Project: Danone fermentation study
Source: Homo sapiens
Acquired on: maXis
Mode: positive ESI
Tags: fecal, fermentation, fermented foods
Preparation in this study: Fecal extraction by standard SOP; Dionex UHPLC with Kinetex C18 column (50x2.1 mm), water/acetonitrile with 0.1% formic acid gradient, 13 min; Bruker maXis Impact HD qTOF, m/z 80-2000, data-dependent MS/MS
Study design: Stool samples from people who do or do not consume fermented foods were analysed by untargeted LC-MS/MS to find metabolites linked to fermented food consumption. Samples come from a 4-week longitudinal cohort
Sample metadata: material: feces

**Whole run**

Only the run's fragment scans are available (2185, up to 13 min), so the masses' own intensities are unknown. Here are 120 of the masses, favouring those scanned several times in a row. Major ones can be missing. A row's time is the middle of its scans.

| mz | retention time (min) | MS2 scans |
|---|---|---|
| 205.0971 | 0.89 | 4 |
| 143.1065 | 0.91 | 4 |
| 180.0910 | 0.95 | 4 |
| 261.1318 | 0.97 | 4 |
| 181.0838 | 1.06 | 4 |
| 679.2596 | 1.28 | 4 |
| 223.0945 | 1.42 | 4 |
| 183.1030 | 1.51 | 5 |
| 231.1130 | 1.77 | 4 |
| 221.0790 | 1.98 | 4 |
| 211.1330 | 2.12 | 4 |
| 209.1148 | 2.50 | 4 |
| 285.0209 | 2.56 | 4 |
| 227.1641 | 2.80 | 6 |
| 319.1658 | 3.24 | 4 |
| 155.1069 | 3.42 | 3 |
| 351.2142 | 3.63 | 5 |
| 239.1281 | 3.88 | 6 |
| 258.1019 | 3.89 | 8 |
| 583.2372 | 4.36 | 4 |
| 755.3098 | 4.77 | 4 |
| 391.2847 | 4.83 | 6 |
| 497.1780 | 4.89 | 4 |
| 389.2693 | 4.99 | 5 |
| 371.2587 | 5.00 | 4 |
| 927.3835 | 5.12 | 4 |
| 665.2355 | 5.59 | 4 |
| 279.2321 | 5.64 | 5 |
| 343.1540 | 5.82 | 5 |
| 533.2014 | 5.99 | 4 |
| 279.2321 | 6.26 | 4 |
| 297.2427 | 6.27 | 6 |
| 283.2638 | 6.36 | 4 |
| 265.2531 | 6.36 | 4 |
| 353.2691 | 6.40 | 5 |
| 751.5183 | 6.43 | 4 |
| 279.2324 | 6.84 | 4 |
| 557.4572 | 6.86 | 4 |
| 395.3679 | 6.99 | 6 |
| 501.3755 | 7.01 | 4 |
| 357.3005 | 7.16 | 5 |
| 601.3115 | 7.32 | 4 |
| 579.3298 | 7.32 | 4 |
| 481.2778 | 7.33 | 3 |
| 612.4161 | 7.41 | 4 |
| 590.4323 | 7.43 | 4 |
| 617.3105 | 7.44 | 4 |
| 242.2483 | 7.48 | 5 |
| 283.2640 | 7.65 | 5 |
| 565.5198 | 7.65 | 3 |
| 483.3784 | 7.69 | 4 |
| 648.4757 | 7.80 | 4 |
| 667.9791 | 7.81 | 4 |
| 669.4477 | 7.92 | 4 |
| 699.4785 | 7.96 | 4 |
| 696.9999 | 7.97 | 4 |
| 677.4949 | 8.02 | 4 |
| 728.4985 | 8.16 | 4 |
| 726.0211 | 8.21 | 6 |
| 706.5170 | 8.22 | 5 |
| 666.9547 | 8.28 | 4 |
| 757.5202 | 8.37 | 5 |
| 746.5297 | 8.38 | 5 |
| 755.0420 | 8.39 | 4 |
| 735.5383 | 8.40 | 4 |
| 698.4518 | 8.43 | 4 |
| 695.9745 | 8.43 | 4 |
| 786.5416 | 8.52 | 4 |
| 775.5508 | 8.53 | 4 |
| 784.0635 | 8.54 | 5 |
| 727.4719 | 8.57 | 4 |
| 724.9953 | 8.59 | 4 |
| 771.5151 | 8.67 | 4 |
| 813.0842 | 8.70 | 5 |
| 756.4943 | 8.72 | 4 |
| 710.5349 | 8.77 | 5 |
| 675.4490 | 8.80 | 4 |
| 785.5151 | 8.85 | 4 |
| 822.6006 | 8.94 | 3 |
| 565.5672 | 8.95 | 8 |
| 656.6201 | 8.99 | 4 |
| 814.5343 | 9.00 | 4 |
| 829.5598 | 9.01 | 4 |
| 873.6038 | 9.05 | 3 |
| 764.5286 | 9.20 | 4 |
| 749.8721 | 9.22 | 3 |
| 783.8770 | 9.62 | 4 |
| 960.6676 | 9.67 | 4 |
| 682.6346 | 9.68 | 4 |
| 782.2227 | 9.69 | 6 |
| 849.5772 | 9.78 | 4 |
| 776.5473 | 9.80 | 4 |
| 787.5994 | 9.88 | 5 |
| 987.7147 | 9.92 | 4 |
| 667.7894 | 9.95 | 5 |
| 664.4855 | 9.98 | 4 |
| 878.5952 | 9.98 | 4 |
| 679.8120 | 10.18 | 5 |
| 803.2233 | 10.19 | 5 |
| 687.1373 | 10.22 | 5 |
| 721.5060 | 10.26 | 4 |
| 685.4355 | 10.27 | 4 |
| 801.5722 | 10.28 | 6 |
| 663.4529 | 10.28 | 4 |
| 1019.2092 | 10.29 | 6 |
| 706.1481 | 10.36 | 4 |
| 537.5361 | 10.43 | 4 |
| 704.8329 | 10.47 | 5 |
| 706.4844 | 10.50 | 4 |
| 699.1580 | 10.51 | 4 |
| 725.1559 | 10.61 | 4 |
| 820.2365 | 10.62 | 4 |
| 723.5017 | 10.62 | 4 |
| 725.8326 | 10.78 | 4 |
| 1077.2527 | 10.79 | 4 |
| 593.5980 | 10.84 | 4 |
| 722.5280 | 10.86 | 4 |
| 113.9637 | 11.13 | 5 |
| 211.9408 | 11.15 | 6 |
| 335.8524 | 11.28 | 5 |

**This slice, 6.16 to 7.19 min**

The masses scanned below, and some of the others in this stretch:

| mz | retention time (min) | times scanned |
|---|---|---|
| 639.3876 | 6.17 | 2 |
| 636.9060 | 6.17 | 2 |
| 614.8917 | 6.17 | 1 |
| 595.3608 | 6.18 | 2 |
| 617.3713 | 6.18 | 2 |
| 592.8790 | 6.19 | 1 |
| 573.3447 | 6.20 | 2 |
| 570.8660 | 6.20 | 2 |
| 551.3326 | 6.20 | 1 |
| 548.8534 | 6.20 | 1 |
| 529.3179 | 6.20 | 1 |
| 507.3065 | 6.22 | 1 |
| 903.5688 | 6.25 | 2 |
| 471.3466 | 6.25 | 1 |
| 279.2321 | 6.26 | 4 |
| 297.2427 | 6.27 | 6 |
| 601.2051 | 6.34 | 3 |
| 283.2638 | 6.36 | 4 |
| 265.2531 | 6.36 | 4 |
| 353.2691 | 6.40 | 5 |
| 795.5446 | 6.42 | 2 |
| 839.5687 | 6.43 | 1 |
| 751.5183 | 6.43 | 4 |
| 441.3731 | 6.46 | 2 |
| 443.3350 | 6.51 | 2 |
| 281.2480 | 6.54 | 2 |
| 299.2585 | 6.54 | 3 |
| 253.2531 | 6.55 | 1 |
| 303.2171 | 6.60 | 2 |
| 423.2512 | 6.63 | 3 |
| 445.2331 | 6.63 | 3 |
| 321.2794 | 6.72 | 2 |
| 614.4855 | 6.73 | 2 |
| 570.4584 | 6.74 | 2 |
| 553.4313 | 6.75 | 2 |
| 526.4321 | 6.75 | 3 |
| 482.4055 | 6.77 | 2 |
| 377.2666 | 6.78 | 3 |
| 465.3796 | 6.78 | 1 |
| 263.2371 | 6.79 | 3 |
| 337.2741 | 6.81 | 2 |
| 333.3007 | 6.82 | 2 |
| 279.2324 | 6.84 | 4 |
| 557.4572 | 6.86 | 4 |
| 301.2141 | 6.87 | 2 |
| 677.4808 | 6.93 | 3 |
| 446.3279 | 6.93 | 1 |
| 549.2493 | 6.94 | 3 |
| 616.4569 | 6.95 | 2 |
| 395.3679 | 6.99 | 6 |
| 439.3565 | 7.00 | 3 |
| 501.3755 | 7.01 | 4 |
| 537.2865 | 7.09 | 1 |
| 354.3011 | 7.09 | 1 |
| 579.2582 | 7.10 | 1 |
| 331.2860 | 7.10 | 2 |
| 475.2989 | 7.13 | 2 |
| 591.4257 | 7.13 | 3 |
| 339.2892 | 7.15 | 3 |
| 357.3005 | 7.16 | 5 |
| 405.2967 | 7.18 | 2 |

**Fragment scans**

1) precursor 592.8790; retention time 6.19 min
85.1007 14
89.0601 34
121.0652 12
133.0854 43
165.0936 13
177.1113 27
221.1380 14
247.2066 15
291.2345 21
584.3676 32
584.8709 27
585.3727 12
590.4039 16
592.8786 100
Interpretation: Small ions: 121.0652 C8H9O+, 89.0601 C4H9O2+, 85.1007 C6H13+. Possible markers: 89.0601 (polyethylene glycol unit).

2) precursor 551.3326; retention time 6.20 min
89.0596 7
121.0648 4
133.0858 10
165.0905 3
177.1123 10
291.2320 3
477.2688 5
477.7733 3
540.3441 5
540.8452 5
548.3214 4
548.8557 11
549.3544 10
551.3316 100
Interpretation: Small ions: 133.0858 C6H13O3+, 121.0648 C8H9O+, 89.0596 C4H9O2+. Possible markers: 133.0858 (polyethylene glycol unit), 89.0596 (polyethylene glycol unit).

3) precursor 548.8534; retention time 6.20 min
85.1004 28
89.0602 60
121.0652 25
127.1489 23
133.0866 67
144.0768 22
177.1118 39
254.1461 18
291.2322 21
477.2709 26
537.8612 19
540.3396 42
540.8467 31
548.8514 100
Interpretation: Small ions: 144.0768 C5H10N3O2+, 121.0652 C8H9O+, 89.0602 C4H9O2+. Possible markers: 89.0602 (polyethylene glycol unit).

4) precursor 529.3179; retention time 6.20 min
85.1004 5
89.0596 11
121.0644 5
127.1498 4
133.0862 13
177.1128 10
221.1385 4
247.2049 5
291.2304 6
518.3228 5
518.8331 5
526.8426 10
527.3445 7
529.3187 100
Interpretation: Best ion formula, uncertain: C31H45O7+. This scan alone may not settle the call.

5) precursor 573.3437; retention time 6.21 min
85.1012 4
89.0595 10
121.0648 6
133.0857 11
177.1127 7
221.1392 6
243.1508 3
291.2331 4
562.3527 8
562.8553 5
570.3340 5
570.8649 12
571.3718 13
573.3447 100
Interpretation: Small ions: 133.0857 C6H13O3+, 121.0648 C8H9O+, 89.0595 C4H9O2+, 85.1012 C6H13+. Possible markers: 133.0857 (polyethylene glycol unit), 89.0595 (polyethylene glycol unit).

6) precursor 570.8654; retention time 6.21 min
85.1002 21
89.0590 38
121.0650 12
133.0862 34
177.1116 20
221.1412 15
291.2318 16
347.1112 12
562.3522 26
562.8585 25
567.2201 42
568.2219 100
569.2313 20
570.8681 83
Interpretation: Small ions: 133.0862 C6H13O3+, 121.0650 C8H9O+. Possible markers: 133.0862 (polyethylene glycol unit).

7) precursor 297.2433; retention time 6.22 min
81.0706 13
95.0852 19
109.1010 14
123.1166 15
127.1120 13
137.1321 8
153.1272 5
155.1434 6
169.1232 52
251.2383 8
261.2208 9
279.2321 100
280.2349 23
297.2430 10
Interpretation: Ion formula C18H33O3+; adduct and structure open.
Peaks:
81.0706 C6H9+
95.0852 C7H11+
109.1010 C8H13+
123.1166 C9H15+
127.1120 C8H15O+
137.1321 C10H17+
153.1272 C10H17O+
155.1434 C10H19O+
169.1232 C10H17O2+
261.2208 C18H29O+
279.2321 C18H31O2+
297.2430 precursor

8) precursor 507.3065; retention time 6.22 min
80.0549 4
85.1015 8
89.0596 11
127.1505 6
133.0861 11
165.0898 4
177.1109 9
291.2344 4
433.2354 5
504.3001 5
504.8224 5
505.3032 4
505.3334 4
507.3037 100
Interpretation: Small ions: 133.0861 C6H13O3+, 89.0596 C4H9O2+, 85.1015 C6H13+. Possible markers: 133.0861 (polyethylene glycol unit), 89.0596 (polyethylene glycol unit).

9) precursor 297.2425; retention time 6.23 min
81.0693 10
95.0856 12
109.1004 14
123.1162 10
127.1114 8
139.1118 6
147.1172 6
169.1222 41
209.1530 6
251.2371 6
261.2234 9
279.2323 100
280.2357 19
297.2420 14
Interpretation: Ion formula C18H33O3+; adduct and structure open.
Peaks:
81.0693 C6H9+
95.0856 C7H11+
109.1004 C8H13+
123.1162 C9H15+
127.1114 C8H15O+
139.1118 C9H15O+
147.1172 C11H15+
169.1222 C10H17O2+
209.1530 C13H21O2+
251.2371 C17H31O+
279.2323 C18H31O2+
297.2420 precursor

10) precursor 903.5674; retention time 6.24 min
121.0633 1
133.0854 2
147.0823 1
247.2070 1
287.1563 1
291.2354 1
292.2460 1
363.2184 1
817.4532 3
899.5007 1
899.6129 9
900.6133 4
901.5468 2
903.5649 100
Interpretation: Best ion formula, uncertain: C45H84NaO16+. This ion alone may not settle the call.

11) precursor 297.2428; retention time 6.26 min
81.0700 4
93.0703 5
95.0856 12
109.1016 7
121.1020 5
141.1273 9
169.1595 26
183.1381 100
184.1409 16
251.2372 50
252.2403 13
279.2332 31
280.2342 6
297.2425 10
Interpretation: Likely formula C18H32O3 ([M+H]+, ion C18H33O3+).
Peaks:
81.0700 C6H9+
93.0703 C7H9+
95.0856 C7H11+
109.1016 C8H13+
121.1020 C9H13+
141.1273 C9H17O+
169.1595 C11H21O+
183.1381 C11H19O2+
251.2372 C17H31O+
297.2425 precursor

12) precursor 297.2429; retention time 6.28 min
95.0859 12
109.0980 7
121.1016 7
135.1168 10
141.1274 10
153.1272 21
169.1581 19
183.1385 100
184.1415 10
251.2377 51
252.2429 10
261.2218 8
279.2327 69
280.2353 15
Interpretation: Ion formula C18H33O3+; adduct and structure open.
Peaks:
95.0859 C7H11+
121.1016 C9H13+
135.1168 C10H15+
141.1274 C9H17O+
153.1272 C10H17O+
169.1581 C11H21O+
183.1385 C11H19O2+
251.2377 C17H31O+
261.2218 C18H29O+
279.2327 C18H31O2+

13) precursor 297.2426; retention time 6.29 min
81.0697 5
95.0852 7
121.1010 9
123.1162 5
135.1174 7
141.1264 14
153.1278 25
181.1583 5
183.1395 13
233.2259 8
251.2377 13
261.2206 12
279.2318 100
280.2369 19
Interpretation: Ion formula C18H33O3+; adduct and structure open.
Peaks:
81.0697 C6H9+
95.0852 C7H11+
121.1010 C9H13+
123.1162 C9H15+
135.1174 C10H15+
141.1264 C9H17O+
153.1278 C10H17O+
181.1583 C12H21O+
233.2259 C17H29+
251.2377 C17H31O+
261.2206 C18H29O+
279.2318 C18H31O2+

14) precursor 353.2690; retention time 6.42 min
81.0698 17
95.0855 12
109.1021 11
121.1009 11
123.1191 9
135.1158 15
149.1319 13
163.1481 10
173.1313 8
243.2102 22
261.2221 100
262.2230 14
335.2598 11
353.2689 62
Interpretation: Ion formula C21H37O4+; adduct and structure open. Class: Fatty Acyls.
Peaks:
81.0698 C6H9+
95.0855 C7H11+
121.1009 C9H13+
149.1319 C11H17+
163.1481 C12H19+
243.2102 C18H27+
261.2221 C18H29O+
353.2689 precursor

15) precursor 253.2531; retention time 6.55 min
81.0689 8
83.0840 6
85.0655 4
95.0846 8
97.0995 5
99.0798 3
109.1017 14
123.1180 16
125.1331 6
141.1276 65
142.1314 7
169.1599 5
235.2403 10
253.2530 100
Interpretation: Ion formula C17H33O+; adduct and structure open. May be an in-source fragment.
Peaks:
81.0689 C6H9+
85.0655 C5H9O+
95.0846 C7H11+
99.0798 C6H11O+
109.1017 C8H13+
125.1331 C9H17+
141.1276 C9H17O+
253.2530 precursor

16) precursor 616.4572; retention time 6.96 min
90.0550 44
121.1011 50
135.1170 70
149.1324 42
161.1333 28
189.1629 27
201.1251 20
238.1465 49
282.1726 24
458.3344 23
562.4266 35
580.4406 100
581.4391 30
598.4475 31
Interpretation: Best ion formula, uncertain: C37H62NO6+.

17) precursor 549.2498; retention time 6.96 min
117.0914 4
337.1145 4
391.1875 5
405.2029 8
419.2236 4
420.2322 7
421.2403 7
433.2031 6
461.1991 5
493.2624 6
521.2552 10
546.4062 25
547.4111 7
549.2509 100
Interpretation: Mass differences fit CO to 521.2552. Small ions: 117.0914 C6H13O2+.

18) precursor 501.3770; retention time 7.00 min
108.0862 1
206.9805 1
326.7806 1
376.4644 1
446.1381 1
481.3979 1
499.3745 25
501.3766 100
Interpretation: Best ion formula, uncertain: C26H54NaO7+. This ion alone may not settle the call.

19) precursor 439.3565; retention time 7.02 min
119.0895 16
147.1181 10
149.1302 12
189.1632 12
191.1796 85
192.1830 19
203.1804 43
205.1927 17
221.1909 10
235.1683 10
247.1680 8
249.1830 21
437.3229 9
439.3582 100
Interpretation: Ion formula C30H47O2+; adduct and structure open. This scan alone may not settle the call.

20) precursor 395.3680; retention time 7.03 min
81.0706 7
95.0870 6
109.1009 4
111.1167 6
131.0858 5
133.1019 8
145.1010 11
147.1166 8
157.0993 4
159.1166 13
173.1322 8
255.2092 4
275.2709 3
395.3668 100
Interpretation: Best ion formula, uncertain: C29H47+. Class: Steroids and steroid derivatives.
Peaks:
81.0706 C6H9+
109.1009 C8H13+
111.1167 C8H15+
131.0858 C10H11+
133.1019 C10H13+
145.1010 C11H13+
147.1166 C11H15+
159.1166 C12H15+
173.1322 C13H17+
395.3668 precursor
Structure candidates, most likely first:
Ikshusterol, CCC(CCC(C)C1CCC2C3C(O)C=C4CC(O)CCC4(C)C3CCC12C)C(C)C as [M+H-2H2O]+: 0.19
Stigmast-4-ene-3,6-diol, CCC(CCC(C)C1CCC2C3CC(O)C4=CC(O)CCC4(C)C3CCC12C)C(C)C as [M+H-2H2O]+: 0.04
CCC(CCC(C)C1CCC2C3C=CC4=CC=CCC4(C)C3CCC12C)C(C)C as [M+H]+: 0.04
not listed: 0.73

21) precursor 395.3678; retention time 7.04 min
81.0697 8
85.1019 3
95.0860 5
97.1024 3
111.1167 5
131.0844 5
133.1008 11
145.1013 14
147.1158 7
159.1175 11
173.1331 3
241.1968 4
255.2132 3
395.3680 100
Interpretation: Best ion formula, uncertain: C29H47+.
Peaks:
81.0697 C6H9+
85.1019 C6H13+
95.0860 C7H11+
111.1167 C8H15+
133.1008 C10H13+
145.1013 C11H13+
147.1158 C11H15+
159.1175 C12H15+
173.1331 C13H17+
395.3680 precursor
Structure candidates, most likely first:
Ikshusterol, CCC(CCC(C)C1CCC2C3C(O)C=C4CC(O)CCC4(C)C3CCC12C)C(C)C as [M+H-2H2O]+: 0.19
Stigmast-4-ene-3,6-diol, CCC(CCC(C)C1CCC2C3CC(O)C4=CC(O)CCC4(C)C3CCC12C)C(C)C as [M+H-2H2O]+: 0.04
CCC(CCC(C)C1CCC2C3C=CC4=CC=CCC4(C)C3CCC12C)C(C)C as [M+H]+: 0.04
not listed: 0.73

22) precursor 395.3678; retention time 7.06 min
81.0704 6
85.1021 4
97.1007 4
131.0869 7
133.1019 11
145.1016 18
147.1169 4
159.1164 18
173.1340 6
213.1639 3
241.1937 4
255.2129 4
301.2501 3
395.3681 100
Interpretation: Best ion formula, uncertain: C29H47+.
Peaks:
81.0704 C6H9+
85.1021 C6H13+
97.1007 C7H13+
133.1019 C10H13+
145.1016 C11H13+
147.1169 C11H15+
159.1164 C12H15+
213.1639 C16H21+
395.3681 precursor
Structure candidates, most likely first:
Ikshusterol, CCC(CCC(C)C1CCC2C3C(O)C=C4CC(O)CCC4(C)C3CCC12C)C(C)C as [M+H-2H2O]+: 0.19
Stigmast-4-ene-3,6-diol, CCC(CCC(C)C1CCC2C3CC(O)C4=CC(O)CCC4(C)C3CCC12C)C(C)C as [M+H-2H2O]+: 0.04
CCC(CCC(C)C1CCC2C3C=CC4=CC=CCC4(C)C3CCC12C)C(C)C as [M+H]+: 0.04
not listed: 0.73

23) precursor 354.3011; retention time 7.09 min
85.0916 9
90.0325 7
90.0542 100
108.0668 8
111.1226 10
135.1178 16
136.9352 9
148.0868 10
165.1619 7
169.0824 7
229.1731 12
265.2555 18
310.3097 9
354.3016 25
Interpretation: Likely formula C21H39NO3 ([M+H]+, ion C21H40NO3+).
Peaks:
90.0542 C3H8NO2+
310.3097 C20H40NO+
354.3016 precursor

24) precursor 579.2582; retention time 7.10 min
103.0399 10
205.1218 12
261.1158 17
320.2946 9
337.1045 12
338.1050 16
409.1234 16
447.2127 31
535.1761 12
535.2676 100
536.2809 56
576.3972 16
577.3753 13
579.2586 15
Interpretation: Mass differences fit CO2 to 535.2676.

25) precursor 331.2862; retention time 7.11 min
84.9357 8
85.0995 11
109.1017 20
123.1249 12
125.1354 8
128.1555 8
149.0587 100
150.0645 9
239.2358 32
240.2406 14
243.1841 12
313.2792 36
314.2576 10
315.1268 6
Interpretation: Ion formula C19H39O4+; adduct and structure open. This scan alone may not settle the call.

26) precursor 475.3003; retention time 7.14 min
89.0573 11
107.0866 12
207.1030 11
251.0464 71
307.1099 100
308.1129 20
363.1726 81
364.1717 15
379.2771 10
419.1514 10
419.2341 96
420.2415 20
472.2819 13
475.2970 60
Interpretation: Best ion formula, uncertain: C28H44O4P+.
Peaks:
251.0464 C12H12O4P+
307.1099 C16H20O4P+
363.1726 C20H28O4P+
419.2341 C24H36O4P+
420.2415 C24H37O4P+•
475.2970 precursor
Structure candidates for C28H43O4P [M+H]+, most likely first:
bis(2,4-ditert-butylphenyl) hydrogen phosphate, CC(C)(C)c1ccc(OP(=O)(O)Oc2ccc(C(C)(C)C)cc2C(C)(C)C)c(C(C)(C)C)c1: 0.47
not listed: 0.53

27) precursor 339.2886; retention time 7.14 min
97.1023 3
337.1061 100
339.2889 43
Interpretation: Best ion formula, uncertain: C21H39O3+. This scan alone may not settle the call. Much of the strong signal is not assigned to this ion.

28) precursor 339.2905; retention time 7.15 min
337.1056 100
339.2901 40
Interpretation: Best ion formula, uncertain: C21H39O3+. This scan alone may not settle the call. Much of the strong signal is not assigned to this ion.

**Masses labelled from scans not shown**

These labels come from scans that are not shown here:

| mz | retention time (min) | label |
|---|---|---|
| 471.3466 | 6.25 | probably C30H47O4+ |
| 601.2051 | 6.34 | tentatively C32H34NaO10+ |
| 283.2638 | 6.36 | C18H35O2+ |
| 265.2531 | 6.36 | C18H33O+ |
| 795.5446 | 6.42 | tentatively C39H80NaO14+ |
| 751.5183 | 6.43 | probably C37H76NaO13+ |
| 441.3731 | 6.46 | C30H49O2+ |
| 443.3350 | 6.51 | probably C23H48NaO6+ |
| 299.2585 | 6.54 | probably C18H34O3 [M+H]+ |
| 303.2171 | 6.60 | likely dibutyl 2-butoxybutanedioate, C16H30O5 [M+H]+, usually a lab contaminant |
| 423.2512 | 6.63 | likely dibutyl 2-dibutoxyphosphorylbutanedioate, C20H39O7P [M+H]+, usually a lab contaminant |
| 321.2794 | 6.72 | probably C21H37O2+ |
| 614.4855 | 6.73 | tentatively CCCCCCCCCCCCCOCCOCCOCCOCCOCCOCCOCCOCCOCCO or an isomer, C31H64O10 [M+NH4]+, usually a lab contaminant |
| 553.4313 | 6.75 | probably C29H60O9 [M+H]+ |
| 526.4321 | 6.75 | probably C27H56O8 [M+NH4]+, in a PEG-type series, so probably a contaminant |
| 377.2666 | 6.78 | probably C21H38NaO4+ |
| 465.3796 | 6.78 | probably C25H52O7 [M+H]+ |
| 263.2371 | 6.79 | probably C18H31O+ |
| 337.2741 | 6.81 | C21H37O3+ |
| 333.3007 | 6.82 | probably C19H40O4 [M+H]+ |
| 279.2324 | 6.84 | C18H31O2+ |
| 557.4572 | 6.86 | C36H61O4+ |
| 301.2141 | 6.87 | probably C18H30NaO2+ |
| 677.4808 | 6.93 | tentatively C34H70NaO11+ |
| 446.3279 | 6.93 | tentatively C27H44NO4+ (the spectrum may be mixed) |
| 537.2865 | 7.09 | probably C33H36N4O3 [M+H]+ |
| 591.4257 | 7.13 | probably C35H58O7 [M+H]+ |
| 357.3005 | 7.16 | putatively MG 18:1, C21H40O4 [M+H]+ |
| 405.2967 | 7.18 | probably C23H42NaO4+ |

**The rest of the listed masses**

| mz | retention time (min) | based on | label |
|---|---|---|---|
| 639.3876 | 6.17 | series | likely a PEG-type polymer or detergent, in a series with steps of C2H4O |
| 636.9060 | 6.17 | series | likely a PEG-type polymer or detergent, in a series with steps of C2H4O |
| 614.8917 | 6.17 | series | likely a PEG-type polymer or detergent, in a series with steps of C2H4O |
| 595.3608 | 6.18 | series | likely a PEG-type polymer or detergent, in a series with steps of C2H4O |
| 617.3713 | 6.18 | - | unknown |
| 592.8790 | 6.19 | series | likely a PEG-type polymer or detergent, in a series with steps of C2H4O |
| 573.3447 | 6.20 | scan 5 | unknown |
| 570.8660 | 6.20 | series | likely a PEG-type polymer or detergent, in a series with steps of C2H4O |
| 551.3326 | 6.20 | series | likely a PEG-type polymer or detergent, in a series with steps of C2H4O |
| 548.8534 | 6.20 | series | likely a PEG-type polymer or detergent, in a series with steps of C2H4O |
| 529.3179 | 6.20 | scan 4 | tentatively C31H45O7+ |
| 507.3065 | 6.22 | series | likely a PEG-type polymer or detergent, in a series with steps of C2H4O |
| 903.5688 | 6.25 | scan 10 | tentatively C45H84NaO16+ |
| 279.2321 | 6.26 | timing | probably [M+H-H2O]+ of the molecule that gives 297.2427 (C18H32O3) |
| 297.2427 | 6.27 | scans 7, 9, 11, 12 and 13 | probably C18H32O3 [M+H]+ |
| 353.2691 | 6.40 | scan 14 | C21H37O4+ |
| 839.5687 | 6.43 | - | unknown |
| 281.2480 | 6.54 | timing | probably [M+H-H2O]+ of the molecule that gives 299.2585 (C18H34O3) |
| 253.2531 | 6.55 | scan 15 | probably C17H33O+ |
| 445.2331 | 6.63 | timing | probably [M+Na]+ of the molecule that gives 423.2512 (likely dibutyl 2-dibutoxyphosphorylbutanedioate), usually a lab contaminant |
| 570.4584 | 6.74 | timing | probably [M+NH4]+ of the molecule that gives 553.4313 (C29H60O9) |
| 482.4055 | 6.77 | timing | probably [M+NH4]+ of the molecule that gives 465.3796 (C25H52O7) |
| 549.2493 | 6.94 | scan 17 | unknown |
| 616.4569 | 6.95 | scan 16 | tentatively C37H62NO6+ |
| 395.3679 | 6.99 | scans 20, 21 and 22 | tentatively C29H47+ |
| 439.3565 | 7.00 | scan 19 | probably C30H47O2+ |
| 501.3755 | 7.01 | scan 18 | tentatively C26H54NaO7+ |
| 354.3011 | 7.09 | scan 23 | probably C21H39NO3 [M+H]+ |
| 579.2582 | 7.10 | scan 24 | unknown |
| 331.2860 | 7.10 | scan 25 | probably C19H39O4+ |
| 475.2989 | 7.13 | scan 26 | tentatively C28H44O4P+ |
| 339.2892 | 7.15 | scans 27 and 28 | tentatively C21H39O3+ (the spectrum may be mixed) |

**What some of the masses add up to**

- At 6.27 min, 2 masses probably come from one molecule, C18H32O3: 297.2427 [M+H]+ and 279.2321 [M+H-H2O]+.
- At 6.54 min, 2 masses probably come from one molecule, C18H34O3: 299.2585 [M+H]+ and 281.2480 [M+H-H2O]+.
- At 6.63 min, 2 masses probably come from one molecule, likely dibutyl 2-dibutoxyphosphorylbutanedioate (C20H39O7P), usually a lab contaminant: 423.2512 [M+H]+ and 445.2331 [M+Na]+.
- At 6.75 min, 2 masses probably come from one molecule, C29H60O9: 553.4313 [M+H]+ and 570.4584 [M+NH4]+.
- At 6.78 min, 2 masses probably come from one molecule, C25H52O7: 465.3796 [M+H]+ and 482.4055 [M+NH4]+.